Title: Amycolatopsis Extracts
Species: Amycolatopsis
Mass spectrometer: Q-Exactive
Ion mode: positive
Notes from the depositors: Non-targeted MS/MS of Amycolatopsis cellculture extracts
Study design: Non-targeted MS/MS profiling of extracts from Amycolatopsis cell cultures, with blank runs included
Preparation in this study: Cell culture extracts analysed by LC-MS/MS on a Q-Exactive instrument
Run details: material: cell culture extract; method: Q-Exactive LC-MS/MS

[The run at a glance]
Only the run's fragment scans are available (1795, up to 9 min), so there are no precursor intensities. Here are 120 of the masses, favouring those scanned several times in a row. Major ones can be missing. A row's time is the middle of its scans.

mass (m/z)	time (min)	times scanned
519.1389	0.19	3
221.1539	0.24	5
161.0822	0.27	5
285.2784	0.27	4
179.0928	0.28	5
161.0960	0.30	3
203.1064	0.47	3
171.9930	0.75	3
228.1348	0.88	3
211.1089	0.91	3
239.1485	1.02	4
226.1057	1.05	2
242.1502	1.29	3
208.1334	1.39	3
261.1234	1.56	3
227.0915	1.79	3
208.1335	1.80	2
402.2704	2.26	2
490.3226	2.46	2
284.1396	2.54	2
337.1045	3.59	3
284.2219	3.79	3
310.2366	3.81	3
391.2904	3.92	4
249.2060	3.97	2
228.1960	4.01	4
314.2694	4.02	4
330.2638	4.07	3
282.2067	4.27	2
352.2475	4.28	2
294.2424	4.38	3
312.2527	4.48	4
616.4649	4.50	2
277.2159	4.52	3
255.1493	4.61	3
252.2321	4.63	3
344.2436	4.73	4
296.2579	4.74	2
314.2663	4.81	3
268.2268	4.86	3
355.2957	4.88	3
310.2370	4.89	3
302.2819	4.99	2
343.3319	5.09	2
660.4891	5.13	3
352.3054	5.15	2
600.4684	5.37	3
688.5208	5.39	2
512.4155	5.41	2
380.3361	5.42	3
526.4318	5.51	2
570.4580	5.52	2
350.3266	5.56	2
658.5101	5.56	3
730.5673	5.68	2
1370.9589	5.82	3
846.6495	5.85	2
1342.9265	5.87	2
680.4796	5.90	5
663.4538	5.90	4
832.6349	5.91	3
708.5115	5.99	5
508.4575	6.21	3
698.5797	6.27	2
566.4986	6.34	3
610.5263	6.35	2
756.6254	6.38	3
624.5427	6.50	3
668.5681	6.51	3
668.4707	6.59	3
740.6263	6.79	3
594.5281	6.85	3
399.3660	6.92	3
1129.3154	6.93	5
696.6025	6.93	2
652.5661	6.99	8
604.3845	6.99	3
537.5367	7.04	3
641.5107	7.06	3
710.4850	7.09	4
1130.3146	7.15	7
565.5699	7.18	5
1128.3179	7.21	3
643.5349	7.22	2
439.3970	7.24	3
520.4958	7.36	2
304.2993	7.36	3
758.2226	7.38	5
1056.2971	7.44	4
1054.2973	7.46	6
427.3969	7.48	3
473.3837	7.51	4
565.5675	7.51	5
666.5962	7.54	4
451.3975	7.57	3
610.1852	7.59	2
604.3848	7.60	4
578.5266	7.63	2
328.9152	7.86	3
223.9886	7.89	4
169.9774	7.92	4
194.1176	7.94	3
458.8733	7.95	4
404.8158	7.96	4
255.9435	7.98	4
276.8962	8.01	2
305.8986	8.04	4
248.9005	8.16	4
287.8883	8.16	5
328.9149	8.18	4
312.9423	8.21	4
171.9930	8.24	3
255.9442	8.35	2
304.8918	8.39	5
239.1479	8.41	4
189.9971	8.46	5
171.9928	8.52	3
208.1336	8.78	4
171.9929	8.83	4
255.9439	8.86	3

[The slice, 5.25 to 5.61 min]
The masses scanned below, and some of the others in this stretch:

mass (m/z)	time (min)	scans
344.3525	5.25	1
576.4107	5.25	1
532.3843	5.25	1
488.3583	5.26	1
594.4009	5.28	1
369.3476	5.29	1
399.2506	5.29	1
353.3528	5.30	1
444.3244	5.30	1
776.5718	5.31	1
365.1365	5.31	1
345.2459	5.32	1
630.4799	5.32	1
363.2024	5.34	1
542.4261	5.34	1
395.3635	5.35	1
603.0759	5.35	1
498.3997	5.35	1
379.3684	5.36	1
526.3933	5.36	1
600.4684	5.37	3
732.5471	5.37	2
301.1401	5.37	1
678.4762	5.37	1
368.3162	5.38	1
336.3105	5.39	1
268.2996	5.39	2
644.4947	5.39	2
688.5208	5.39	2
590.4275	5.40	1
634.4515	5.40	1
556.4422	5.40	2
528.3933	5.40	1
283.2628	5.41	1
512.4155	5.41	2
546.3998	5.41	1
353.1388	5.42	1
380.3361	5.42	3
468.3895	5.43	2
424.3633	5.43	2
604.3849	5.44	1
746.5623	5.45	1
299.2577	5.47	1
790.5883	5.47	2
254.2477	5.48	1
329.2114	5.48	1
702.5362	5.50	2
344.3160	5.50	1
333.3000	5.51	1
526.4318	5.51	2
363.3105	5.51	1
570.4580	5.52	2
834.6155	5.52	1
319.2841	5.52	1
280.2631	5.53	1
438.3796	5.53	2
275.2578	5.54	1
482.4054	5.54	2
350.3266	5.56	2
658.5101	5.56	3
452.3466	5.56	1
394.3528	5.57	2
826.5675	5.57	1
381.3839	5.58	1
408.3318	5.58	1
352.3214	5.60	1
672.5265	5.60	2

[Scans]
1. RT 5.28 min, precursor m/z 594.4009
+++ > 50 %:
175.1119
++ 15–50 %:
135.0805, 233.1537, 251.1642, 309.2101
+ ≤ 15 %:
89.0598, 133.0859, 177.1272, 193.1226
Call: Ion C33H56NO8+, likely [M+NH4]+ of C33H52O8; structure open. Estimated probability 0.92. Class: Benzene and substituted derivatives.
Fragment ions: m/z 135.0805 C9H11O+; m/z 175.1119 C12H15O+; m/z 193.1226 C12H17O2+; m/z 233.1537 C15H21O2+; m/z 251.1642 C15H23O3+; m/z 309.2101 C21H27NO+•

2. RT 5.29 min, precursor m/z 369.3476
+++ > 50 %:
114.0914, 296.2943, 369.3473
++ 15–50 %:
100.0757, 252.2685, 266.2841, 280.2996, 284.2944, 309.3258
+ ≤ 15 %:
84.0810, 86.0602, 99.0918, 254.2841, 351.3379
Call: Composition C22H45N2O2+; not identified further. Estimated probability 0.99.
Fragment ions: m/z 84.0810 C5H10N+; m/z 86.0602 C4H8NO+; m/z 99.0918 C5H11N2+; m/z 100.0757 C5H10NO+; m/z 114.0914 C6H12NO+; m/z 252.2685 C17H34N+; m/z 254.2841 C17H36N+; m/z 266.2841 C18H36N+; m/z 280.2996 C19H38N+ loss of C3H7NO2; m/z 284.2944 C18H38NO+ loss of C4H7NO; m/z 296.2943 C19H38NO+ loss of C3H7NO; m/z 309.3258 C20H41N2+ loss of C2H4O2; m/z 351.3379 C22H43N2O+ loss of H2O; m/z 369.3473 C22H45N2O2+ precursor

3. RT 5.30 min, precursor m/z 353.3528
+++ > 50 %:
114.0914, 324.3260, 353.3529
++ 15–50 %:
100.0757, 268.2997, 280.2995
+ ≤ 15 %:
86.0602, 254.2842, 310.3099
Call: Ion C22H45N2O+, likely [M+H]+ of C22H44N2O; structure open. Estimated probability 0.76.
Fragment ions: m/z 86.0602 C4H8NO+; m/z 100.0757 C5H10NO+; m/z 114.0914 C6H12NO+; m/z 254.2842 C17H36N+ loss of C5H9NO; m/z 268.2997 C18H38N+ loss of C4H7NO; m/z 280.2995 C19H38N+ loss of C3H7NO; m/z 310.3099 C20H40NO+ loss of C2H5N; m/z 324.3260 C21H42NO+ loss of CH3N; m/z 353.3529 C22H45N2O+ precursor

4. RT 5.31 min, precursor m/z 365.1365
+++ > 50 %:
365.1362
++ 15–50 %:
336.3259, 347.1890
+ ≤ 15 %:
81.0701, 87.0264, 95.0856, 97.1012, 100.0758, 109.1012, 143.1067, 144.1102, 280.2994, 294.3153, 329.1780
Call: Ion C20H22NaO5+, likely [M+Na]+ of C20H22O5; structure open.

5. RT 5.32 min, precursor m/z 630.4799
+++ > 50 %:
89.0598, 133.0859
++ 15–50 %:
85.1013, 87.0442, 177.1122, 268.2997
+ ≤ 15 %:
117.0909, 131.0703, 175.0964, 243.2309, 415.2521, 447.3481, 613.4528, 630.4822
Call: Composition C31H68NO11+; not identified further. Estimated probability 1.00. Class: Organooxygen compounds.
Fragment ions: m/z 85.1013 C6H13+; m/z 87.0442 C4H7O2+; m/z 89.0598 C4H9O2+; m/z 117.0909 C6H13O2+; m/z 131.0703 C6H11O3+; m/z 133.0859 C6H13O3+; m/z 175.0964 C8H15O4+; m/z 177.1122 C8H17O4+; m/z 268.2997 C18H38N+; m/z 613.4528 C31H65O11+ loss of NH3; m/z 630.4822 C31H68NO11+ precursor

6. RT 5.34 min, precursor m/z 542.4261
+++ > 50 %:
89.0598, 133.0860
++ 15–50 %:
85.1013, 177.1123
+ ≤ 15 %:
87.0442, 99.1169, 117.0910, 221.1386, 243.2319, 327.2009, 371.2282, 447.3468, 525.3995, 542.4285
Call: Level 3: related to the [M+NH4]+ ion of Polidocanol, CCCCCCCCCCCCOCCOCCOCCOCCOCCOCCOCCOCCOCCO, with -C3H6O (-58.0419 Da). (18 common, 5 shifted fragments) Ion C27H60NO9+, neutral C27H56O9. Treat the relationship as a lead only.
Fragment ions: m/z 85.1013 C6H13+; m/z 87.0442 C4H7O2+; m/z 89.0598 C4H9O2+; m/z 99.1169 C7H15+; m/z 117.0910 C6H13O2+; m/z 133.0860 C6H13O3+; m/z 177.1123 C8H17O4+; m/z 221.1386 C10H21O5+; m/z 243.2319 C15H31O2+; m/z 327.2009 C14H31O8+; m/z 371.2282 C16H35O9+; m/z 525.3995 C27H57O9+ loss of NH3; m/z 542.4285 C27H60NO9+ precursor

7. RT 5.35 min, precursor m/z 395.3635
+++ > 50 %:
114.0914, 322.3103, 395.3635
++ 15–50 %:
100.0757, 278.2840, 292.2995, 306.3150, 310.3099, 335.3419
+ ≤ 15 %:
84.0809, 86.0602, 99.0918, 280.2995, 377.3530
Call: Composition C24H47N2O2+; not identified further. Estimated probability 0.97.
Fragment ions: m/z 84.0809 C5H10N+; m/z 86.0602 C4H8NO+; m/z 99.0918 C5H11N2+; m/z 100.0757 C5H10NO+; m/z 114.0914 C6H12NO+; m/z 278.2840 C19H36N+; m/z 280.2995 C19H38N+; m/z 292.2995 C20H38N+; m/z 306.3150 C21H40N+ loss of C3H7NO2; m/z 310.3099 C20H40NO+ loss of C4H7NO; m/z 322.3103 C21H40NO+ loss of C3H7NO; m/z 335.3419 C22H43N2+ loss of C2H4O2; m/z 377.3530 C24H45N2O+ loss of H2O; m/z 395.3635 C24H47N2O2+ precursor

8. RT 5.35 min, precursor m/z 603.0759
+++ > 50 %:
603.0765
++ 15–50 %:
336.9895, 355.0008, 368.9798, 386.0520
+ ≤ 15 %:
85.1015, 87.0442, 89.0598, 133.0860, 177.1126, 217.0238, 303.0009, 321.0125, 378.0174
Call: Fragments with one fitting formula: 133.0860 C6H13O3+, 89.0598 C4H9O2+.

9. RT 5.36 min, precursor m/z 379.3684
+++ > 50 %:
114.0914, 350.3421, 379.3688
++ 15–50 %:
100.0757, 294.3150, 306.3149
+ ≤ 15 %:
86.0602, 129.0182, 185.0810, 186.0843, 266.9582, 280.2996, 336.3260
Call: Ion C24H47N2O+, likely [M+H]+ of C24H46N2O; structure open. Estimated probability 0.80.
Fragment ions: m/z 86.0602 C4H8NO+; m/z 100.0757 C5H10NO+; m/z 114.0914 C6H12NO+; m/z 280.2996 C19H38N+ loss of C5H9NO; m/z 294.3150 C20H40N+ loss of C4H7NO; m/z 306.3149 C21H40N+ loss of C3H7NO; m/z 336.3260 C22H42NO+ loss of C2H5N; m/z 350.3421 C23H44NO+ loss of CH3N; m/z 379.3688 C24H47N2O+ precursor

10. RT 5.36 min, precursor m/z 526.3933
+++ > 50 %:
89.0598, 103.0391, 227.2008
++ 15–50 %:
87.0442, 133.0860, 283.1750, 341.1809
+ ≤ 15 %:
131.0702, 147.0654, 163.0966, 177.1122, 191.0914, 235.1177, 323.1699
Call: Ion C26H56NO9+, likely [M+NH4]+ of C26H52O9; structure open. Estimated probability 0.91.
Candidates for C26H52O9 [M+NH4]+, with the chance of each: 0.18 CCCCCCCCCCCCOCCOCCOCCOCCOCCOCCOCC(=O)O; 0.82 none of these
Fragment ions: m/z 87.0442 C4H7O2+; m/z 89.0598 C4H9O2+; m/z 103.0391 C4H7O3+; m/z 131.0702 C6H11O3+; m/z 133.0860 C6H13O3+; m/z 147.0654 C6H11O4+; m/z 163.0966 C7H15O4+; m/z 177.1122 C8H17O4+; m/z 191.0914 C8H15O5+; m/z 227.2008 C14H27O2+; m/z 235.1177 C10H19O6+; m/z 283.1750 C12H27O7+; m/z 341.1809 C14H29O9+

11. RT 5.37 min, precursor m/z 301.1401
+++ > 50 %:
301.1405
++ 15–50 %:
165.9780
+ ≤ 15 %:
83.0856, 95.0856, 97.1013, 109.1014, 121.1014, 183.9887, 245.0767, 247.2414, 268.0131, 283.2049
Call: Ion formula probably C13H21N2O6+. This spectrum alone may not be enough to confirm it.

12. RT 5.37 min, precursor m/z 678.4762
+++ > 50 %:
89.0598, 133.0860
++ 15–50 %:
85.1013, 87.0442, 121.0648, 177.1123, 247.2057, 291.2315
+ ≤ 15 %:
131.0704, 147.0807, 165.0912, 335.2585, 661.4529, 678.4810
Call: [M+NH4]+ of C35H64O11; a weak lead is CCCCCCCCCc1ccc(OCCOCCOCCOCCOCCOCCOCCOCCOCCOCCO)cc1 or something close to it. Estimated probability 0.52. Class: Phenol ethers.
Candidates for C35H64O11 [M+NH4]+, with the chance of each: 0.18 CCCCCCCCCc1ccc(OCCOCCOCCOCCOCCOCCOCCOCCOCCOCCO)cc1; 0.14 CCCCCCC(C)(C)c1ccc(OCCOCCOCCOCCOCCOCCOCCOCCOCCOCCO)cc1; 0.06 CC(C)CC(C)CC(C)c1ccc(OCCOCCOCCOCCOCCOCCOCCOCCOCCOCCO)cc1; 0.62 none of these
Fragment ions: m/z 85.1013 C6H13+; m/z 87.0442 C4H7O2+; m/z 89.0598 C4H9O2+; m/z 121.0648 C8H9O+; m/z 131.0704 C6H11O3+; m/z 133.0860 C6H13O3+; m/z 147.0807 C10H11O+; m/z 165.0912 C10H13O2+; m/z 177.1123 C8H17O4+; m/z 247.2057 C17H27O+; m/z 291.2315 C19H31O2+; m/z 335.2585 C21H35O3+; m/z 661.4529 C35H65O11+ loss of NH3; m/z 678.4810 C35H68NO11+ precursor

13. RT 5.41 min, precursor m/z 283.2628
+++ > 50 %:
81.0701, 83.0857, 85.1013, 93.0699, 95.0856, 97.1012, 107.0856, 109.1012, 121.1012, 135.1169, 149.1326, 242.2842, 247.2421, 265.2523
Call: Composition C18H35O2+; not identified further. Estimated probability 1.00.
Fragment ions: m/z 81.0701 C6H9+; m/z 83.0857 C6H11+; m/z 85.1013 C6H13+; m/z 93.0699 C7H9+; m/z 95.0856 C7H11+; m/z 97.1012 C7H13+; m/z 107.0856 C8H11+; m/z 109.1012 C8H13+; m/z 121.1012 C9H13+; m/z 135.1169 C10H15+; m/z 149.1326 C11H17+; m/z 247.2421 C18H31+ loss of 2 H2O; m/z 265.2523 C18H33O+ loss of H2O

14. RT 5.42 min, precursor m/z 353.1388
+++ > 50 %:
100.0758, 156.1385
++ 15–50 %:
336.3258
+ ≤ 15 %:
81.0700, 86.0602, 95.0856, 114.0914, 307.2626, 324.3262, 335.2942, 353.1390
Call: Ion formula probably C21H21O5+. May be an in-source fragment. Some main peaks are unassigned, so the spectrum may be mixed.

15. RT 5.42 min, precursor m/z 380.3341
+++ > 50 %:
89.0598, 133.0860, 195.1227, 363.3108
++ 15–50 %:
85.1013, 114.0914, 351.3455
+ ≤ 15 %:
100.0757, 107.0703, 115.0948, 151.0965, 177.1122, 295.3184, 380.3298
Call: Fragments with one fitting formula: 133.0860 C6H13O3+, 114.0914 C6H12NO+, 107.0703 C4H11O3+, 100.0757 C5H10NO+, 89.0598 C4H9O2+, 85.1013 C6H13+.

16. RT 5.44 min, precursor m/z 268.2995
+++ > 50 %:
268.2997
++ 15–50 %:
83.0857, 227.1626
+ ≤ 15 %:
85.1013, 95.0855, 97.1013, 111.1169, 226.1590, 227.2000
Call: Composition C18H38N+; not identified further. Estimated probability 1.00.
Fragment ions: m/z 83.0857 C6H11+; m/z 85.1013 C6H13+; m/z 97.1013 C7H13+; m/z 111.1169 C8H15+; m/z 268.2997 C18H38N+ precursor

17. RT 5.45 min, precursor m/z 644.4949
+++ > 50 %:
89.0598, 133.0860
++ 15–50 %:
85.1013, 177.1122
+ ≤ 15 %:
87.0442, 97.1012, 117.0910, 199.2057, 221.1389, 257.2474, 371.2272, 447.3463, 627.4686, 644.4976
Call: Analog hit: Polidocanol | CCCCCCCCCCCCOCCOCCOCCOCCOCCOCCOCCOCCOCCO | [M+NH4]+ | delta +44.0262 | +C2H4O. 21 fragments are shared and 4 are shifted. So [M+NH4]+ of C32H66O11. The scaffold is a hypothesis.
Fragment ions: m/z 85.1013 C6H13+; m/z 87.0442 C4H7O2+; m/z 89.0598 C4H9O2+; m/z 97.1012 C7H13+; m/z 117.0910 C6H13O2+; m/z 133.0860 C6H13O3+; m/z 177.1122 C8H17O4+; m/z 221.1389 C10H21O5+; m/z 257.2474 C16H33O2+; m/z 371.2272 C16H35O9+; m/z 627.4686 C32H67O11+ loss of NH3; m/z 644.4976 C32H70NO11+ precursor

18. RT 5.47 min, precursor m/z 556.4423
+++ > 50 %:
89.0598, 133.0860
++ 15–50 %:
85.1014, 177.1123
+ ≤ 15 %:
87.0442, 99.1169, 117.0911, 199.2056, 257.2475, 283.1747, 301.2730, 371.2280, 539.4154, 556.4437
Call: [M+NH4]+ of C28H58O9; a weak lead is Octaethylene glycol monododecyl ether, CCCCCCCCCCCCOCCOCCOCCOCCOCCOCCOCCOCCO or something close to it. Estimated probability 0.58. Class: Organooxygen compounds.
Fragment ions: m/z 85.1014 C6H13+; m/z 87.0442 C4H7O2+; m/z 89.0598 C4H9O2+; m/z 99.1169 C7H15+; m/z 117.0911 C6H13O2+; m/z 133.0860 C6H13O3+; m/z 177.1123 C8H17O4+; m/z 199.2056 C13H27O+; m/z 257.2475 C16H33O2+; m/z 283.1747 C12H27O7+; m/z 301.2730 C18H37O3+; m/z 371.2280 C16H35O9+; m/z 539.4154 C28H59O9+ loss of NH3; m/z 556.4437 C28H62NO9+ precursor

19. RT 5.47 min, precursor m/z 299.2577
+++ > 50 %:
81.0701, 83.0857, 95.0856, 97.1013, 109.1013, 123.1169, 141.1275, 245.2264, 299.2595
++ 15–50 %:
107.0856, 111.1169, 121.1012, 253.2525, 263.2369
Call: Composition C18H35O3+; not identified further. Estimated probability 1.00.
Fragment ions: m/z 81.0701 C6H9+; m/z 83.0857 C6H11+; m/z 95.0856 C7H11+; m/z 97.1013 C7H13+; m/z 107.0856 C8H11+; m/z 109.1013 C8H13+; m/z 111.1169 C8H15+; m/z 121.1012 C9H13+; m/z 123.1169 C9H15+; m/z 141.1275 C9H17O+; m/z 245.2264 C18H29+ loss of 3 H2O; m/z 253.2525 C17H33O+ loss of CH2O2; m/z 263.2369 C18H31O+ loss of 2 H2O; m/z 299.2595 C18H35O3+ precursor

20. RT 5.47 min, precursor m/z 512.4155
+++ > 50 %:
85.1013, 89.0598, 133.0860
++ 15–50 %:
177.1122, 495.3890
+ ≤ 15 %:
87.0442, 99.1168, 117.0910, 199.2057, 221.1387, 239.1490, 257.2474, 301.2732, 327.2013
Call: [M+NH4]+ of C26H54O8; a weak lead is Dodecylheptaglycol, CCCCCCCCCCCCOCCOCCOCCOCCOCCOCCOCCO or something close to it. Estimated probability 0.70. Class: Organooxygen compounds.
Fragment ions: m/z 85.1013 C6H13+; m/z 87.0442 C4H7O2+; m/z 89.0598 C4H9O2+; m/z 99.1168 C7H15+; m/z 117.0910 C6H13O2+; m/z 133.0860 C6H13O3+; m/z 177.1122 C8H17O4+; m/z 199.2057 C13H27O+; m/z 221.1387 C10H21O5+; m/z 239.1490 C10H23O6+; m/z 257.2474 C16H33O2+; m/z 327.2013 C14H31O8+; m/z 495.3890 C26H55O8+ loss of NH3

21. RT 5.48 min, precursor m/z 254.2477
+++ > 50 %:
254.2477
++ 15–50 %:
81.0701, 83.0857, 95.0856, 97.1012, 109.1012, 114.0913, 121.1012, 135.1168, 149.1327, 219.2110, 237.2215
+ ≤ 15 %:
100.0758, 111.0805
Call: Ion C16H32NO+, likely [M+H]+ of C16H31NO; structure open. Estimated probability 0.74. Class: Fatty Acyls.
Fragment ions: m/z 81.0701 C6H9+; m/z 83.0857 C6H11+; m/z 95.0856 C7H11+; m/z 97.1012 C7H13+; m/z 100.0758 C5H10NO+; m/z 109.1012 C8H13+; m/z 111.0805 C7H11O+; m/z 114.0913 C6H12NO+; m/z 121.1012 C9H13+; m/z 135.1168 C10H15+; m/z 219.2110 C16H27+ loss of H2O + NH3; m/z 237.2215 C16H29O+ loss of NH3; m/z 254.2477 C16H32NO+ precursor

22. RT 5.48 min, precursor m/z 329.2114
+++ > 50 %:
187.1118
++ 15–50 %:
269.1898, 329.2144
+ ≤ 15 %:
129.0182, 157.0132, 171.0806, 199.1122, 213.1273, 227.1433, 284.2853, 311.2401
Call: Ion C21H29O3+, likely [M+H]+ of C21H28O3; structure open. Estimated probability 0.97. Class: Prenol lipids.
Candidates for C21H28O3 [M+H]+, with the chance of each: 0.49 methyl 7-oxodehydroabietate, COC(=O)C1(C)CCCC2(C)c3ccc(C(C)C)cc3C(=O)CC12; 0.14 COC(=O)C1(C)CCCC2(C)c3cc(O)c(C(C)C)cc3C=CC12; 0.06 C=C(C)c1cc(O)cc2c1CCC1C(C)(C(=O)OC)CCCC21C; 0.31 none of these
Fragment ions: m/z 171.0806 C12H11O+; m/z 187.1118 C13H15O+; m/z 199.1122 C14H15O+; m/z 213.1273 C15H17O+; m/z 227.1433 C16H19O+; m/z 269.1898 C19H25O+ loss of C2H4O2; m/z 329.2144 C21H29O3+ precursor

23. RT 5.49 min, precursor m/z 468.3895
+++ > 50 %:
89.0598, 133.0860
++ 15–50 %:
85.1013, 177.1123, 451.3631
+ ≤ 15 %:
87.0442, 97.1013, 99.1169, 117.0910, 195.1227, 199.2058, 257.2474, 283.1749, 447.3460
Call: Ion C24H54NO7+, likely [M+NH4]+ of C24H50O7; structure open. Estimated probability 0.81. Class: Organooxygen compounds.
Candidates for C24H50O7 [M+NH4]+, with the chance of each: 0.38 Hexaethylene glycol monododecyl ether, CCCCCCCCCCCCOCCOCCOCCOCCOCCOCCO; 0.05 CCCCCCCCCCC(C)OCCOCCOCCOCCOCCOCCO (in silico); 0.57 none of these
Fragment ions: m/z 85.1013 C6H13+; m/z 99.1169 C7H15+; m/z 117.0910 C6H13O2+; m/z 195.1227 C8H19O5+; m/z 199.2058 C13H27O+; m/z 257.2474 C16H33O2+; m/z 283.1749 C12H27O7+; m/z 451.3631 C24H51O7+ loss of NH3

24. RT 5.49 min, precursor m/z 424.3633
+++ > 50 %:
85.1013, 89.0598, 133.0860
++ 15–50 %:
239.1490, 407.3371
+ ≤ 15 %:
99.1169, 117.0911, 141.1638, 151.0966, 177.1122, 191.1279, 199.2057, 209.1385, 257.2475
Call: [M+NH4]+ of C22H46O6; probably Laureth-5, CCCCCCCCCCCCOCCOCCOCCOCCOCCO or a near isomer. Estimated probability 0.81. Class: Organooxygen compounds.
Fragment ions: m/z 85.1013 C6H13+; m/z 99.1169 C7H15+; m/z 117.0911 C6H13O2+; m/z 141.1638 C10H21+; m/z 151.0966 C6H15O4+; m/z 191.1279 C9H19O4+; m/z 199.2057 C13H27O+; m/z 209.1385 C9H21O5+; m/z 239.1490 C10H23O6+; m/z 407.3371 C22H47O6+ loss of NH3

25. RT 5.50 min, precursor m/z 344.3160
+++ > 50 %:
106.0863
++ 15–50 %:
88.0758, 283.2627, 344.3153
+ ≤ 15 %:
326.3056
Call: [M+H]+ of C20H41NO3; probably N,N-bis(2-hydroxyethyl)hexadecanamide, CCCCCCCCCCCCCCCC(=O)N(CCO)CCO or a near isomer. Estimated probability 0.78. Class: Fatty Acyls.
Fragment ions: m/z 88.0758 C4H10NO+; m/z 106.0863 C4H12NO2+; m/z 283.2627 C18H35O2+ loss of C2H7NO; m/z 344.3153 C20H42NO3+ precursor

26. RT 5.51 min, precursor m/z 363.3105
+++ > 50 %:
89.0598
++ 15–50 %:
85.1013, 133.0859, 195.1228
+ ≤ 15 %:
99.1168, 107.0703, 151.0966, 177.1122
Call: Composition C20H43O5+; not identified further. Estimated probability 1.00. Class: Organooxygen compounds.
Fragment ions: m/z 85.1013 C6H13+; m/z 107.0703 C4H11O3+; m/z 151.0966 C6H15O4+; m/z 195.1228 C8H19O5+

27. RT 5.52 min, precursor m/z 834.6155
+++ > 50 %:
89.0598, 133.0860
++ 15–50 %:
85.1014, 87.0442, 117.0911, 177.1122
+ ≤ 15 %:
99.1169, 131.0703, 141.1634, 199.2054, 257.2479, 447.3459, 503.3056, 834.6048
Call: [M+NH4]+ of C41H84O15; a weak lead is CCCCCCCCCCCCCOCCOCCOCCOCCOCCOCCOCCOCCOCCOCCOCCOCCOCCOCCO or something close to it. Estimated probability 0.51. Class: Organooxygen compounds.
Candidates for C41H84O15 [M+NH4]+, with the chance of each: 0.37 CCCCCCCCCCCCCOCCOCCOCCOCCOCCOCCOCCOCCOCCOCCOCCOCCOCCOCCO; 0.05 CC(C)CCCCCCCCCCOCCOCCOCCOCCOCCOCCOCCOCCOCCOCCOCCOCCOCCOCCO; 0.58 none of these
Fragment ions: m/z 85.1014 C6H13+; m/z 87.0442 C4H7O2+; m/z 89.0598 C4H9O2+; m/z 99.1169 C7H15+; m/z 117.0911 C6H13O2+; m/z 131.0703 C6H11O3+; m/z 133.0860 C6H13O3+; m/z 177.1122 C8H17O4+; m/z 199.2054 C13H27O+; m/z 257.2479 C16H33O2+; m/z 447.3459 C28H47O4+; m/z 503.3056 C22H47O12+

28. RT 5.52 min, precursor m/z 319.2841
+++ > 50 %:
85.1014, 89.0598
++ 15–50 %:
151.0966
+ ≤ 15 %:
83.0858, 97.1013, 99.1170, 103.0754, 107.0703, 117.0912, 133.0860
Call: Composition C18H39O4+; not identified further. Estimated probability 1.00. Class: Organooxygen compounds.
Fragment ions: m/z 85.1014 C6H13+; m/z 99.1170 C7H15+; m/z 107.0703 C4H11O3+; m/z 117.0912 C6H13O2+; m/z 151.0966 C6H15O4+

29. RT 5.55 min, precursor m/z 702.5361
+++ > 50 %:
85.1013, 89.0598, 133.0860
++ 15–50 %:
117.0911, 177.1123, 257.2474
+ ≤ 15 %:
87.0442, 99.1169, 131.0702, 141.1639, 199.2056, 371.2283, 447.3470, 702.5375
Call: Ion C35H76NO12+, likely [M+NH4]+ of C35H72O12; structure open. Estimated probability 0.78.
Candidates for C35H72O12 [M+NH4]+, with the chance of each: 0.47 CCCCCCCCCCCCCOCCOCCOCCOCCOCCOCCOCCOCCOCCOCCOCCO; 0.04 CC(C)CCCCCCCCCCOCCOCCOCCOCCOCCOCCOCCOCCOCCOCCOCCO; 0.49 none of these
Fragment ions: m/z 85.1013 C6H13+; m/z 87.0442 C4H7O2+; m/z 89.0598 C4H9O2+; m/z 99.1169 C7H15+; m/z 117.0911 C6H13O2+; m/z 131.0702 C6H11O3+; m/z 133.0860 C6H13O3+; m/z 141.1639 C10H21+; m/z 177.1123 C8H17O4+; m/z 199.2056 C13H27O+; m/z 257.2474 C16H33O2+; m/z 371.2283 C16H35O9+; m/z 702.5375 C35H76NO12+ precursor

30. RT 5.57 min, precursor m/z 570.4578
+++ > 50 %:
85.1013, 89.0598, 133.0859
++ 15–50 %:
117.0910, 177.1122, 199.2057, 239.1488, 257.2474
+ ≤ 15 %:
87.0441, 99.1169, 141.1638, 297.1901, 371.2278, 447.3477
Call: Ion C29H64NO9+, likely [M+NH4]+ of C29H60O9; structure open. Estimated probability 0.96. Class: Organooxygen compounds.
Candidates for C29H60O9 [M+NH4]+, with the chance of each: 0.24 CCCCCCCCCCCCCOCCOCCOCCOCCOCCOCCOCCOCCO; 0.04 CCCCCCCCCCCCOCCOCCOCCOCCOCCOCCOCCOCCOC; 0.03 CC(C)CCCCCCCCCCOCCOCCOCCOCCOCCOCCOCCOCCO; 0.69 none of these
Fragment ions: m/z 85.1013 C6H13+; m/z 87.0441 C4H7O2+; m/z 89.0598 C4H9O2+; m/z 99.1169 C7H15+; m/z 117.0910 C6H13O2+; m/z 133.0859 C6H13O3+; m/z 141.1638 C10H21+; m/z 177.1122 C8H17O4+; m/z 199.2057 C13H27O+; m/z 239.1488 C10H23O6+; m/z 257.2474 C16H33O2+; m/z 297.1901 C13H29O7+; m/z 371.2278 C16H35O9+

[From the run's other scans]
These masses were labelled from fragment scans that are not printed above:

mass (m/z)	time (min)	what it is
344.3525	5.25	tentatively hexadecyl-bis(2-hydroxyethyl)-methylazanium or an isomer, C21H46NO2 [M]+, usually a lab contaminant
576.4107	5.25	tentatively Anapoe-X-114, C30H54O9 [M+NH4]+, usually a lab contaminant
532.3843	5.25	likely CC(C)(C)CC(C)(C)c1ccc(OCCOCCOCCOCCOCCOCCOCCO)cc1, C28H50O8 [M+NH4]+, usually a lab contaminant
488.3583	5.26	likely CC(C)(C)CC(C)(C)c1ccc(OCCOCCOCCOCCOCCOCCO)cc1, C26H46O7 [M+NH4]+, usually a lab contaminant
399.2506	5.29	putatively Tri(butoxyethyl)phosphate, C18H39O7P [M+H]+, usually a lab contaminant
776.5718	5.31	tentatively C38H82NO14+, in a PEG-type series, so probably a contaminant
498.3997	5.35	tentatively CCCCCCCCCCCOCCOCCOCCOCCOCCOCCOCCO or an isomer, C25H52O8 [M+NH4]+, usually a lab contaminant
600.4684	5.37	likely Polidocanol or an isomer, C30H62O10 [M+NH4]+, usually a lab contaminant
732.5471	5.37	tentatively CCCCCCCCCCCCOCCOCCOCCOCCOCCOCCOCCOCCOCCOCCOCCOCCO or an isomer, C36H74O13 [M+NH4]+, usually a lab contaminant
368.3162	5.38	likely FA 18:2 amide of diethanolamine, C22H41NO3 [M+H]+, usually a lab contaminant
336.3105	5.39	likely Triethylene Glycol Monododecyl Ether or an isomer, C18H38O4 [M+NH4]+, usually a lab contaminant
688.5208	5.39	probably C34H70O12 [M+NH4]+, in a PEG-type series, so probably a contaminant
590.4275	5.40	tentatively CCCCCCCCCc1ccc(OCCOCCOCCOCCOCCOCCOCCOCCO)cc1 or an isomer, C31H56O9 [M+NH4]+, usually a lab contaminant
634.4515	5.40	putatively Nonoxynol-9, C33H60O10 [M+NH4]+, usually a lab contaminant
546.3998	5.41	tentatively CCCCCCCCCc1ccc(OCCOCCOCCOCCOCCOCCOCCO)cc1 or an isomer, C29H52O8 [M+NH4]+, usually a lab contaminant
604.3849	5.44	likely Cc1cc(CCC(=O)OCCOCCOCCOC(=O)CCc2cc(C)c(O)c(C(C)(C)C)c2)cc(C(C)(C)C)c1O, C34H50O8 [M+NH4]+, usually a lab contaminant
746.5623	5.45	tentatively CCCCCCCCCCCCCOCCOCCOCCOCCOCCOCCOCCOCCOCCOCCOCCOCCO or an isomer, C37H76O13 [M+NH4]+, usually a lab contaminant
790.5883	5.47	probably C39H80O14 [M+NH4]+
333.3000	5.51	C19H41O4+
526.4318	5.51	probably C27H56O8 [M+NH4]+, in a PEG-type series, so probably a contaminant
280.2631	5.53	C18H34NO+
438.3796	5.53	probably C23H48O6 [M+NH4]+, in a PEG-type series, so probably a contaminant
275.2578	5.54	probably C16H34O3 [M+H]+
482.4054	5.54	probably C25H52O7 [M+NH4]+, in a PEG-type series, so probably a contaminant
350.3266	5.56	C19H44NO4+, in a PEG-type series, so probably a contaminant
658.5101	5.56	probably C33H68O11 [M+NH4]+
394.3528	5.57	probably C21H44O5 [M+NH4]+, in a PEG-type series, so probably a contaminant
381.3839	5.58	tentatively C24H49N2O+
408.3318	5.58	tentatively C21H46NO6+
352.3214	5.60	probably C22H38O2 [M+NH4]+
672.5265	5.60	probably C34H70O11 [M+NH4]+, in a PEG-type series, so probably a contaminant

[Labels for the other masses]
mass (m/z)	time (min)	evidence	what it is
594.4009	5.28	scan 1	probably C33H52O8 [M+NH4]+
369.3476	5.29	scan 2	C22H45N2O2+
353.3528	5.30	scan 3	probably C22H44N2O [M+H]+
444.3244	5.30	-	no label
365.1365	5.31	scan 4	probably C20H22O5 [M+Na]+
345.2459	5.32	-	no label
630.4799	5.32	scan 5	C31H68NO11+
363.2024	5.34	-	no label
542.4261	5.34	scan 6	probably C27H56O9 [M+NH4]+
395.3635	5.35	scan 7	C24H47N2O2+
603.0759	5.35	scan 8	no label
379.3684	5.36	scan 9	probably C24H46N2O [M+H]+
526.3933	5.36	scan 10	probably C26H52O9 [M+NH4]+
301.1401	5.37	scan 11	tentatively C13H21N2O6+
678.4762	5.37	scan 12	tentatively CCCCCCCCCc1ccc(OCCOCCOCCOCCOCCOCCOCCOCCOCCOCCO)cc1 or an isomer, C35H64O11 [M+NH4]+, usually a lab contaminant
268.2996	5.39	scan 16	C18H38N+
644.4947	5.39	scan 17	probably C32H66O11 [M+NH4]+, in a PEG-type series, so probably a contaminant
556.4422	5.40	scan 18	tentatively Octaethylene glycol monododecyl ether or an isomer, C28H58O9 [M+NH4]+, usually a lab contaminant
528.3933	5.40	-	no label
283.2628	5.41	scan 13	C18H35O2+
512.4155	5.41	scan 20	tentatively Dodecylheptaglycol or an isomer, C26H54O8 [M+NH4]+, usually a lab contaminant
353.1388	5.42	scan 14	tentatively C21H21O5+ (the spectrum may be mixed)
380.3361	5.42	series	likely an ethoxylated polymer, in a series with steps of C2H4O
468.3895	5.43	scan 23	probably C24H50O7 [M+NH4]+, in a PEG-type series, so probably a contaminant
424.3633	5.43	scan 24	likely Laureth-5 or an isomer, C22H46O6 [M+NH4]+, usually a lab contaminant
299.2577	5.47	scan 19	C18H35O3+
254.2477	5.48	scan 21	probably C16H31NO [M+H]+
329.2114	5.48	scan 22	probably C21H28O3 [M+H]+
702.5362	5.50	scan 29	probably C35H72O12 [M+NH4]+
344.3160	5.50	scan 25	likely N,N-bis(2-hydroxyethyl)hexadecanamide or an isomer, C20H41NO3 [M+H]+, usually a lab contaminant
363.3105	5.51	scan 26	C20H43O5+
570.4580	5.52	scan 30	probably C29H60O9 [M+NH4]+, in a PEG-type series, so probably a contaminant
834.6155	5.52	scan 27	tentatively CCCCCCCCCCCCCOCCOCCOCCOCCOCCOCCOCCOCCOCCOCCOCCOCCOCCOCCO or an isomer, C41H84O15 [M+NH4]+, usually a lab contaminant
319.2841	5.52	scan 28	C18H39O4+
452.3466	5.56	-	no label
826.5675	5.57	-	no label